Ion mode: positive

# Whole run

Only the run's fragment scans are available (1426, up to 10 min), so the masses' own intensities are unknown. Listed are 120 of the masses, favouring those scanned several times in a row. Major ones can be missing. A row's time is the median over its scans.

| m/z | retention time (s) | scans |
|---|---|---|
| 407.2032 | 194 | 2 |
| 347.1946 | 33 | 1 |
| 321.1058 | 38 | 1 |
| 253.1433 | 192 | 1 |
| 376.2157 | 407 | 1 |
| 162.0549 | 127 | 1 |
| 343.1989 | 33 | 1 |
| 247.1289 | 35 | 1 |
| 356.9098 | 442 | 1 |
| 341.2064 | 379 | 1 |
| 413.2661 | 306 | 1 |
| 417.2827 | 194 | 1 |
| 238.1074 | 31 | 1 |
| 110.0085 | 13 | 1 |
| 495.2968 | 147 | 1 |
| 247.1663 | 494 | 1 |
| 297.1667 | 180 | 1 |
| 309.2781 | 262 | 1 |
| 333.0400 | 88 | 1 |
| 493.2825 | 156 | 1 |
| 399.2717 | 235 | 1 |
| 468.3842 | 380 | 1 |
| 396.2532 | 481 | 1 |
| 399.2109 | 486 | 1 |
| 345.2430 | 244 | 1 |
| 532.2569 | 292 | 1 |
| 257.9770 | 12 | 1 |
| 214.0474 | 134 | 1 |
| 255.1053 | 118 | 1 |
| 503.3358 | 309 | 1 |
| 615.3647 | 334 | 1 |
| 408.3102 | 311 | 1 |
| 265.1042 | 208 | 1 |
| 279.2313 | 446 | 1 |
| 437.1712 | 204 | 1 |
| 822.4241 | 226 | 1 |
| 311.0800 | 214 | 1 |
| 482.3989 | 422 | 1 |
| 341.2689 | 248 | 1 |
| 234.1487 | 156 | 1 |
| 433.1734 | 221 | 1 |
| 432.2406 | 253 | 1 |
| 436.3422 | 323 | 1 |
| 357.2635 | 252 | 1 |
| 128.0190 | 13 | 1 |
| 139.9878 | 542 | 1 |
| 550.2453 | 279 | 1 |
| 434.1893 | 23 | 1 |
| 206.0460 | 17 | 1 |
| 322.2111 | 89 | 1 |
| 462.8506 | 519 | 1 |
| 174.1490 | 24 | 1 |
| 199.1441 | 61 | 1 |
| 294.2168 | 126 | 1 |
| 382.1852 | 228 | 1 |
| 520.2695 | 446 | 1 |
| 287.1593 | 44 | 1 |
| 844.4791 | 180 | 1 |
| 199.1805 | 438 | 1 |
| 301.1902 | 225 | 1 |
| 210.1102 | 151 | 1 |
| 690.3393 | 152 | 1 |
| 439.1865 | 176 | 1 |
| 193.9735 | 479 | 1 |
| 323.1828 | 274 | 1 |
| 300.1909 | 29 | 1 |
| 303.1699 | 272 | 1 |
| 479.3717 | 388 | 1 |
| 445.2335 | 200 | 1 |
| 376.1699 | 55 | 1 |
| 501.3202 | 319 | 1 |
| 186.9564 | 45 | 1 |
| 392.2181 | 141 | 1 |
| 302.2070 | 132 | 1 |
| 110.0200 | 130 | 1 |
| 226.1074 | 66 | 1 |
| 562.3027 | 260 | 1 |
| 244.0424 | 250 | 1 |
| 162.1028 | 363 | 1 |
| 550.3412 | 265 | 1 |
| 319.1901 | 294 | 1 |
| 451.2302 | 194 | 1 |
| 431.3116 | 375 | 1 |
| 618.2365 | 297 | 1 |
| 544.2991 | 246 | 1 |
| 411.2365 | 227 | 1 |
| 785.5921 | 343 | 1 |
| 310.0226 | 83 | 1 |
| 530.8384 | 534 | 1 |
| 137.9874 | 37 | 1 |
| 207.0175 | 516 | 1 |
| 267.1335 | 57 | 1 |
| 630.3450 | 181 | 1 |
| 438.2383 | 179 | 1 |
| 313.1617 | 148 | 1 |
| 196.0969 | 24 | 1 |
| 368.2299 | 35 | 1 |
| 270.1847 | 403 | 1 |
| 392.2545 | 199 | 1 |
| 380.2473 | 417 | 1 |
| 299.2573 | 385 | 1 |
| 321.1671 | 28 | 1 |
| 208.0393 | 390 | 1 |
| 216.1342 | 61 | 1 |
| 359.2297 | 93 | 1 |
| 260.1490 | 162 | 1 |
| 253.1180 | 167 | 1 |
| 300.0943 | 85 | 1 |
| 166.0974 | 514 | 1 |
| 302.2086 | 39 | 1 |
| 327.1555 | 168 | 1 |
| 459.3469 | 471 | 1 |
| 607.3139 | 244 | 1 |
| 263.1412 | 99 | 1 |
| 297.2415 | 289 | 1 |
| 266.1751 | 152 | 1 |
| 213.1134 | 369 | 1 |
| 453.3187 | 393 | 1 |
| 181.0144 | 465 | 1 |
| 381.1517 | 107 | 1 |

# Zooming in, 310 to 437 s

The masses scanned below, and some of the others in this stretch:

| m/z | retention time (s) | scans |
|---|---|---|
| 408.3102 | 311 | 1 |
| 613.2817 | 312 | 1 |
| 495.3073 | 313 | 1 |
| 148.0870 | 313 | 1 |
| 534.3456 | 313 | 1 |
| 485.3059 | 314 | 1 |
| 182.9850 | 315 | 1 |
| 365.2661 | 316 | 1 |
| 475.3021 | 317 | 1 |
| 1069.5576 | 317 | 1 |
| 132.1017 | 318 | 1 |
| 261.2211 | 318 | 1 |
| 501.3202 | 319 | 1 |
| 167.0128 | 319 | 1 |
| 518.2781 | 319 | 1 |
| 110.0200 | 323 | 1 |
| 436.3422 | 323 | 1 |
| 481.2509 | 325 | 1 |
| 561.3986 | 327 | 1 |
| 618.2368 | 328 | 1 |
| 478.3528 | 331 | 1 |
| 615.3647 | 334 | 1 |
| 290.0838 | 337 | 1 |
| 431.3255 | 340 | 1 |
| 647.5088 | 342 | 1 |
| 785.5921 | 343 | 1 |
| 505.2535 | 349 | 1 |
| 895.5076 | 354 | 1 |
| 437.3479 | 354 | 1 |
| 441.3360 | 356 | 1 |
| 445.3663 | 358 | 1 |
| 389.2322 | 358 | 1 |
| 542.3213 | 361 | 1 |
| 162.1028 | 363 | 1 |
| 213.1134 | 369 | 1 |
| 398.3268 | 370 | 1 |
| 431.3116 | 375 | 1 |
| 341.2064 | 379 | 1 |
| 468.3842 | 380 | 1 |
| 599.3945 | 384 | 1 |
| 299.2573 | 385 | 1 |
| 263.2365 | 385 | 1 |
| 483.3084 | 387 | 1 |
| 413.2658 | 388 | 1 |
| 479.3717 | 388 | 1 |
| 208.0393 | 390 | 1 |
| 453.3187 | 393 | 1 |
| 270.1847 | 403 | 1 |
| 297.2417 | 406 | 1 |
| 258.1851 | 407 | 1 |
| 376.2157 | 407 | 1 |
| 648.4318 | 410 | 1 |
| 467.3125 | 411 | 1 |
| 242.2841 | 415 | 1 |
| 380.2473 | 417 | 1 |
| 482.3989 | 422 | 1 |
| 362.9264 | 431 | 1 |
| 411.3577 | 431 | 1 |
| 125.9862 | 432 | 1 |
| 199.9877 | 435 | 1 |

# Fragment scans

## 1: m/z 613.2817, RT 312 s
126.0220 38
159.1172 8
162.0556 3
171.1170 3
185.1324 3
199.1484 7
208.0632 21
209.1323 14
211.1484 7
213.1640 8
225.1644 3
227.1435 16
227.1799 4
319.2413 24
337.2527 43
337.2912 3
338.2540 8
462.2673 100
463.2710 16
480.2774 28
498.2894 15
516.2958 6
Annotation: [M+NH4]+ of C26H45NO10S2; a weak lead is 3-Sulfocholyltaurine, CC(CCC(=O)NCCS(=O)(=O)O)C1CCC2C3C(O)CC4CC(OS(=O)(=O)O)CCC4(C)C3CC(O)C12C or something close to it. Confidence 0.52. Class: Steroids and steroid derivatives.
Possible structures for C26H45NO10S2 [M+NH4]+ (probability): 3-Sulfocholyltaurine, CC(CCC(=O)NCCS(=O)(=O)O)C1CCC2C3C(O)CC4CC(OS(=O)(=O)O)CCC4(C)C3CC(O)C12C 28% | CC(CCC(=O)NCCS(=O)(=O)O)C1CCC2C3C(OS(=O)(=O)O)CC4CC(O)CCC4(C)C3CC(O)C12C 14% | CC(CCC(=O)NCCS(=O)(=O)O)C1CCC2C3C(O)CC4CC(O)CCC4(C)C3CC(OS(=O)(=O)O)C12C (in silico) 3% | something else 55%
Annotated peaks: 498.2894 C23H48NO6S2+ | 227.1435 C16H19O+ | 213.1640 C16H21+ | 211.1484 C16H19+ | 199.1484 C15H19+ | 159.1172 C12H15+ | 126.0220 C2H8NO3S+

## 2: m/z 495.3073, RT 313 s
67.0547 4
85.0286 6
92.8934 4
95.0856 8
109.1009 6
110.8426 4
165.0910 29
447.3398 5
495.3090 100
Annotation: C29H44NaO5+; most likely C29H44O5 as [M+Na]+. No structure assigned. This ion alone may not settle the call. Confidence 0.79.
Annotated peaks: 495.3090 C29H44NaO5+ (precursor) | 165.0910 C10H13O2+ | 109.1009 C8H13+ | 95.0856 C7H11+ | 85.0286 C4H5O2+ | 67.0547 C5H7+

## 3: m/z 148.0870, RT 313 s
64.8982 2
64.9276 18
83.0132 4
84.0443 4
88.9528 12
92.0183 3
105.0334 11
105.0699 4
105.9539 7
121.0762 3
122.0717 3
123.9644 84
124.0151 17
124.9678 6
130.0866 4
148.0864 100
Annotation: Tentative composition C8H10N3+. This ion alone may not settle the call.

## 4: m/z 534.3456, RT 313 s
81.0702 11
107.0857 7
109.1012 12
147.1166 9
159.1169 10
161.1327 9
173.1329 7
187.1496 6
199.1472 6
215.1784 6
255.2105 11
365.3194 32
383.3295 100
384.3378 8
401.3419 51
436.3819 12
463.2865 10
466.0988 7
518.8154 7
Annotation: Ion formula C27H52NO7S+; adduct and structure open. This scan alone may not settle the call.

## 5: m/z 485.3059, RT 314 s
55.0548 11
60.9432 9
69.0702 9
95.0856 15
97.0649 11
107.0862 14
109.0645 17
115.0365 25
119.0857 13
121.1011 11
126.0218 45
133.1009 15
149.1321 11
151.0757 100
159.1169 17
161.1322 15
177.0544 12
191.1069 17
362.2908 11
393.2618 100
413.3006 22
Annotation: Low-mass fragments fit 161.1322 C12H17+, 159.1169 C12H15+, 149.1321 C11H17+, 133.1009 C10H13+, 121.1011 C9H13+, 119.0857 C9H11+, 107.0862 C8H11+, 95.0856 C7H11+, 69.0702 C5H9+, 55.0548 C4H7+.

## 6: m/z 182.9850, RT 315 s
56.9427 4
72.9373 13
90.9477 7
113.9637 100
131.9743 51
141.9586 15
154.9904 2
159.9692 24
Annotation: Reads as inorganic or metal-containing ion. Confidence 0.80.

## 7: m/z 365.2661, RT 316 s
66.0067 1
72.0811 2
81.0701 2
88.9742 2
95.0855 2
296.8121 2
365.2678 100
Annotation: Tentative composition C20H38NaO4+. This ion alone may not settle the call.

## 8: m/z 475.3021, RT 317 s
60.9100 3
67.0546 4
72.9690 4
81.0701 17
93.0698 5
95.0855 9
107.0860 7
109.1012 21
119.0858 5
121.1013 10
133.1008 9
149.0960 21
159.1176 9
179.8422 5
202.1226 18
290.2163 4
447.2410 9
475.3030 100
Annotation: Tentative composition C24H45NO6P+. The selected precursor is its M+1 isotope peak. Confidence 0.52.

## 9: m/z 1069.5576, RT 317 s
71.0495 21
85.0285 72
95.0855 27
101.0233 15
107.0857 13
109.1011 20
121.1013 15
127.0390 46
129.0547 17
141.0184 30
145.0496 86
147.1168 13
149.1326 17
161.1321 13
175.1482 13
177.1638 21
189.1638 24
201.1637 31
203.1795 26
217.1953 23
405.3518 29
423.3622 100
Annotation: [M+H]+ of C54H84O21; probably Soyasaponin bg, CC1=C(O)C(=O)CC(OC2CC(C)(C)CC3C4=CCC5C6(C)CCC(OC7OC(C(=O)O)C(O)C(O)C7OC7OC(CO)C(O)C(O)C7OC7OC(C)C(O)C(O)C7O)C(C)(CO)C6CCC5(C)C4(C)CCC23C)O1 or a near isomer. Confidence 0.89.
Possible structures (probability): Soyasaponin bg, CC1=C(O)C(=O)CC(OC2CC(C)(C)CC3C4=CCC5C6(C)CCC(OC7OC(C(=O)O)C(O)C(O)C7OC7OC(CO)C(O)C(O)C7OC7OC(C)C(O)C(O)C7O)C(C)(CO)C6CCC5(C)C4(C)CCC23C)O1 as [M+H]+ 21% | Primulic acid, CC1OC(OC2C(OC3CCC4(C)C(CCC5(C)C4CC=C4C6CC(C)(C)CCC6(CO)C(O)CC45C)C3(C)C)OC(C(=O)O)C(OC3OC(COC4OC(CO)C(O)C(O)C4O)C(O)C(O)C3O)C2O)C(O)C(O)C1O as [M+H-2H2O]+ 3% | something else 76%
Annotated peaks: 423.3622 C30H47O+ | 405.3518 C30H45+ | 217.1953 C16H25+ | 203.1795 C15H23+ | 201.1637 C15H21+ | 189.1638 C14H21+ | 177.1638 C13H21+ | 175.1482 C13H19+ | 161.1321 C12H17+ | 149.1326 C11H17+ | 147.1168 C11H15+ | 145.0496 C6H9O4+ | 141.0184 C6H5O4+ | 129.0547 C6H9O3+ | 127.0390 C6H7O3+ | 121.1013 C9H13+ | 109.1011 C8H13+ | 107.0857 C8H11+ | 101.0233 C4H5O3+ | 95.0855 C7H11+ | 85.0285 C4H5O2+ | 71.0495 C4H7O+

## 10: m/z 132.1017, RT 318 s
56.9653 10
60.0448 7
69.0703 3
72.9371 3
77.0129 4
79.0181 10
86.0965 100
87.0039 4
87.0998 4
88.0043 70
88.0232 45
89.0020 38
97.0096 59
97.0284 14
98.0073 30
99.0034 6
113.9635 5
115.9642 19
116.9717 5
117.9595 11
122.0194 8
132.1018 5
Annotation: Ion formula C6H14NO2+; adduct and structure open. This scan alone may not settle the call. Much of the strong signal is not assigned to this ion.

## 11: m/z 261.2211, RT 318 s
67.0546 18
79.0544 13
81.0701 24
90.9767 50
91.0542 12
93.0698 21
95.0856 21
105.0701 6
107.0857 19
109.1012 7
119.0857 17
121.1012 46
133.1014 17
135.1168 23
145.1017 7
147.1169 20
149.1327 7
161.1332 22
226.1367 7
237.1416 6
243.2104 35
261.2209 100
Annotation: Ion formula C18H29O+; adduct and structure open. Confidence 1.00.
Annotated peaks: 261.2209 C18H29O+ (precursor) | 243.2104 C18H27+ (loss of H2O) | 161.1332 C12H17+ | 149.1327 C11H17+ | 147.1169 C11H15+ | 145.1017 C11H13+ | 135.1168 C10H15+ | 133.1014 C10H13+ | 121.1012 C9H13+ | 119.0857 C9H11+ | 109.1012 C8H13+ | 107.0857 C8H11+ | 105.0701 C8H9+ | 95.0856 C7H11+ | 93.0698 C7H9+ | 91.0542 C7H7+ | 81.0701 C6H9+ | 79.0544 C6H7+ | 67.0546 C5H7+

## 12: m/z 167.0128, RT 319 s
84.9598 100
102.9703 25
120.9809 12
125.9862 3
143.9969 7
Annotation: Reads as inorganic or metal-containing ion. Confidence 0.80.

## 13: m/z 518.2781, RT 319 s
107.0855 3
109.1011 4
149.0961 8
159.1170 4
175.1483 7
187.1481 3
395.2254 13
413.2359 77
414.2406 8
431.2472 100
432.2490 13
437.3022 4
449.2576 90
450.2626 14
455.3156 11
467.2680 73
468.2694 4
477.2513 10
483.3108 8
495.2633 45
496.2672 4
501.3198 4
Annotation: Candidate ion formulas, none certain: C25H44NO8S+ 0.35.

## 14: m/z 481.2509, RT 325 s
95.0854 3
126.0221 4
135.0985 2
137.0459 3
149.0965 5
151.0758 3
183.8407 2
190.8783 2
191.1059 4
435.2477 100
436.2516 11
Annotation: Candidate ion formulas, none certain: C19H37N4O10+ 0.16. Losses from the precursor: CH2O2 to 435.2477.

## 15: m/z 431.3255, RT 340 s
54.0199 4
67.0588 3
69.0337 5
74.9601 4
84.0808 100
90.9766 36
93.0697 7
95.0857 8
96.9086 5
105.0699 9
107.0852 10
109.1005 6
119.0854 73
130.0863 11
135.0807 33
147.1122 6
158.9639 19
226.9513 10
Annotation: Likely the lipid FA 20:5 amide of lysine (C26H42N2O3, [M+H]+). Confidence 0.78.
Annotated peaks: 147.1122 C6H15N2O2+ | 135.0807 C9H11O+ | 130.0863 C6H12NO2+ | 119.0854 C9H11+ | 109.1005 C8H13+ | 107.0852 C8H11+ | 105.0699 C8H9+ | 95.0857 C7H11+ | 93.0697 C7H9+ | 84.0808 C5H10N+ | 69.0337 C4H5O+

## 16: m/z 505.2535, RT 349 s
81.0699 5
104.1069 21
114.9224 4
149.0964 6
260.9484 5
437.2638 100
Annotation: Candidate ion formulas, none certain: C26H37N2O8+ 0.21. Low-mass fragments fit 149.0964 C10H13O+, 104.1069 C5H14NO+.

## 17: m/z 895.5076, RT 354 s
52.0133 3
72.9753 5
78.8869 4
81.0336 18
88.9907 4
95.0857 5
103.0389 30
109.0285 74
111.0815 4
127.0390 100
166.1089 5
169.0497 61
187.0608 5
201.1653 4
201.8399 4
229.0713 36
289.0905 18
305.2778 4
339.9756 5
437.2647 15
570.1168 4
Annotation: C47H75O16+; most likely C47H74O16 as [M+H]+. No structure assigned. Confidence 0.85.
Annotated peaks: 289.0905 C12H17O8+ | 229.0713 C10H13O6+ | 187.0608 C8H11O5+ | 169.0497 C8H9O4+ | 127.0390 C6H7O3+ | 111.0815 C7H11O+ | 109.0285 C6H5O2+ | 103.0389 C4H7O3+ | 95.0857 C7H11+ | 81.0336 C5H5O+

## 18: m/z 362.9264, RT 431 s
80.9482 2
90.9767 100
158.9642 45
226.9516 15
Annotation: Reads as salt cluster ion. Confidence 0.94.

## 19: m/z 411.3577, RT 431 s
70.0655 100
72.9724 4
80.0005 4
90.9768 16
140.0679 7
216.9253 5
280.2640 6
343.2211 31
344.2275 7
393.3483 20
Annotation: Tentative composition C24H47N2O3+. Confidence 0.61.
Annotated peaks: 393.3483 C24H45N2O2+ (loss of H2O) | 280.2640 C18H34NO+ | 70.0655 C4H8N+

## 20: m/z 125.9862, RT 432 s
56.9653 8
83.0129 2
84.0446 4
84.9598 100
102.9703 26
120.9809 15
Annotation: Likely calcium adduct ion: CaC3H4NO2+. Confidence 0.65.

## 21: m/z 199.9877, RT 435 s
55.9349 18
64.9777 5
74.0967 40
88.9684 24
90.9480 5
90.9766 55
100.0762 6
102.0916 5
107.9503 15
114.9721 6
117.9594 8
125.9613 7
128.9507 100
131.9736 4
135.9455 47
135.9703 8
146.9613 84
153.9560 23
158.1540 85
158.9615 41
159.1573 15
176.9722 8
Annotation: Reads as inorganic or metal-containing ion. Confidence 0.80.

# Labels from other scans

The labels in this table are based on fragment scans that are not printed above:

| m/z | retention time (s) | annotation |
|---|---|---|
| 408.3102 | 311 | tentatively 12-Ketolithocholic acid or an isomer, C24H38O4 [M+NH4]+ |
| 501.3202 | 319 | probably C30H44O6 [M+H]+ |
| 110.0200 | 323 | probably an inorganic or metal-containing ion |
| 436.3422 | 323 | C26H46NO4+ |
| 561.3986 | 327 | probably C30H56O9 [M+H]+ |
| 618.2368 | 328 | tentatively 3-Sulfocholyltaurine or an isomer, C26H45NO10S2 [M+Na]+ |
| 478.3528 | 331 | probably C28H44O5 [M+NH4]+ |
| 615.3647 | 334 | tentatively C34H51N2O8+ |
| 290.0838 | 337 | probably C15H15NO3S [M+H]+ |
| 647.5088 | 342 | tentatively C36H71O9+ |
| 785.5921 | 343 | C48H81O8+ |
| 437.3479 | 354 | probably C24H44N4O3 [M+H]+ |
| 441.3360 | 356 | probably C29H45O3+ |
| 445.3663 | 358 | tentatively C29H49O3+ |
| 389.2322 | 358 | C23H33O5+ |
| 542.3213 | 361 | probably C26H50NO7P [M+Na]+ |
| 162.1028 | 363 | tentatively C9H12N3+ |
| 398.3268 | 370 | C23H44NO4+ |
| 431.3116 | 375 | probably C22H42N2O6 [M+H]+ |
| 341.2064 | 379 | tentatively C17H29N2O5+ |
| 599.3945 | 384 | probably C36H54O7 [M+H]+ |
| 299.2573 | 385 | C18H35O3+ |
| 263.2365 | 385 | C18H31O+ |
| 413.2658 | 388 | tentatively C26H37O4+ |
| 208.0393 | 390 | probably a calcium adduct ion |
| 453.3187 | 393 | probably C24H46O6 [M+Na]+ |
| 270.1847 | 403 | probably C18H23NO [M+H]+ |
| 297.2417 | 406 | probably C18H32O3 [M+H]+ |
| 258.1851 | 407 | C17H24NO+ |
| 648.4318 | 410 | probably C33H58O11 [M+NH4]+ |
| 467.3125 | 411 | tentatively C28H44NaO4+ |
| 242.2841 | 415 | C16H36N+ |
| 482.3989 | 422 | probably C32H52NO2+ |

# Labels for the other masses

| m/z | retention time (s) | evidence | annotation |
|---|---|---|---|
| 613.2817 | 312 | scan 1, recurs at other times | tentatively 3-Sulfocholyltaurine or an isomer, C26H45NO10S2 [M+NH4]+ (perhaps background, or a peak's tail) |
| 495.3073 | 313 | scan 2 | probably C29H44O5 [M+Na]+ |
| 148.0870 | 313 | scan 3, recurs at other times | tentatively C8H10N3+ (perhaps background, or a peak's tail) |
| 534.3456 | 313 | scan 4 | probably C27H52NO7S+ |
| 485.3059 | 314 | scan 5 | no label |
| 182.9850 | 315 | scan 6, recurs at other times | probably an inorganic or metal-containing ion (perhaps background, or a peak's tail) |
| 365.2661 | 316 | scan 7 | tentatively C20H38NaO4+ |
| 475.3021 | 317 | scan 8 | perhaps an isotope peak of C24H45NO6P+ |
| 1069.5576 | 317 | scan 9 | likely Soyasaponin bg or an isomer, C54H84O21 [M+H]+ |
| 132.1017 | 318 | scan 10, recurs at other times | probably C6H14NO2+ (the spectrum may be mixed) (perhaps background, or a peak's tail) |
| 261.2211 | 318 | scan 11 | C18H29O+ |
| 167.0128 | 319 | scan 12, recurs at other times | probably an inorganic or metal-containing ion (perhaps background, or a peak's tail) |
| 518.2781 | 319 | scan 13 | no label |
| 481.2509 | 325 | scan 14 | no label |
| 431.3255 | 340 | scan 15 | likely FA 20:5 amide of lysine, C26H42N2O3 [M+H]+ |
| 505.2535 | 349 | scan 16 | no label |
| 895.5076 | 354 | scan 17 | probably C47H74O16 [M+H]+ |
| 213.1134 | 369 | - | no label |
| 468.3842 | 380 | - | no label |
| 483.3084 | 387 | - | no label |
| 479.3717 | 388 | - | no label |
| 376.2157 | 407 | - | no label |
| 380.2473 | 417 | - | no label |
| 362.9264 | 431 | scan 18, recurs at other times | probably a salt cluster ion (perhaps background, or a peak's tail) |
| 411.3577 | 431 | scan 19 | tentatively C24H47N2O3+ |
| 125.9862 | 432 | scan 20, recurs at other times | probably a calcium adduct ion (perhaps background, or a peak's tail) |
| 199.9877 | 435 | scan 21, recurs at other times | probably an inorganic or metal-containing ion (perhaps background, or a peak's tail) |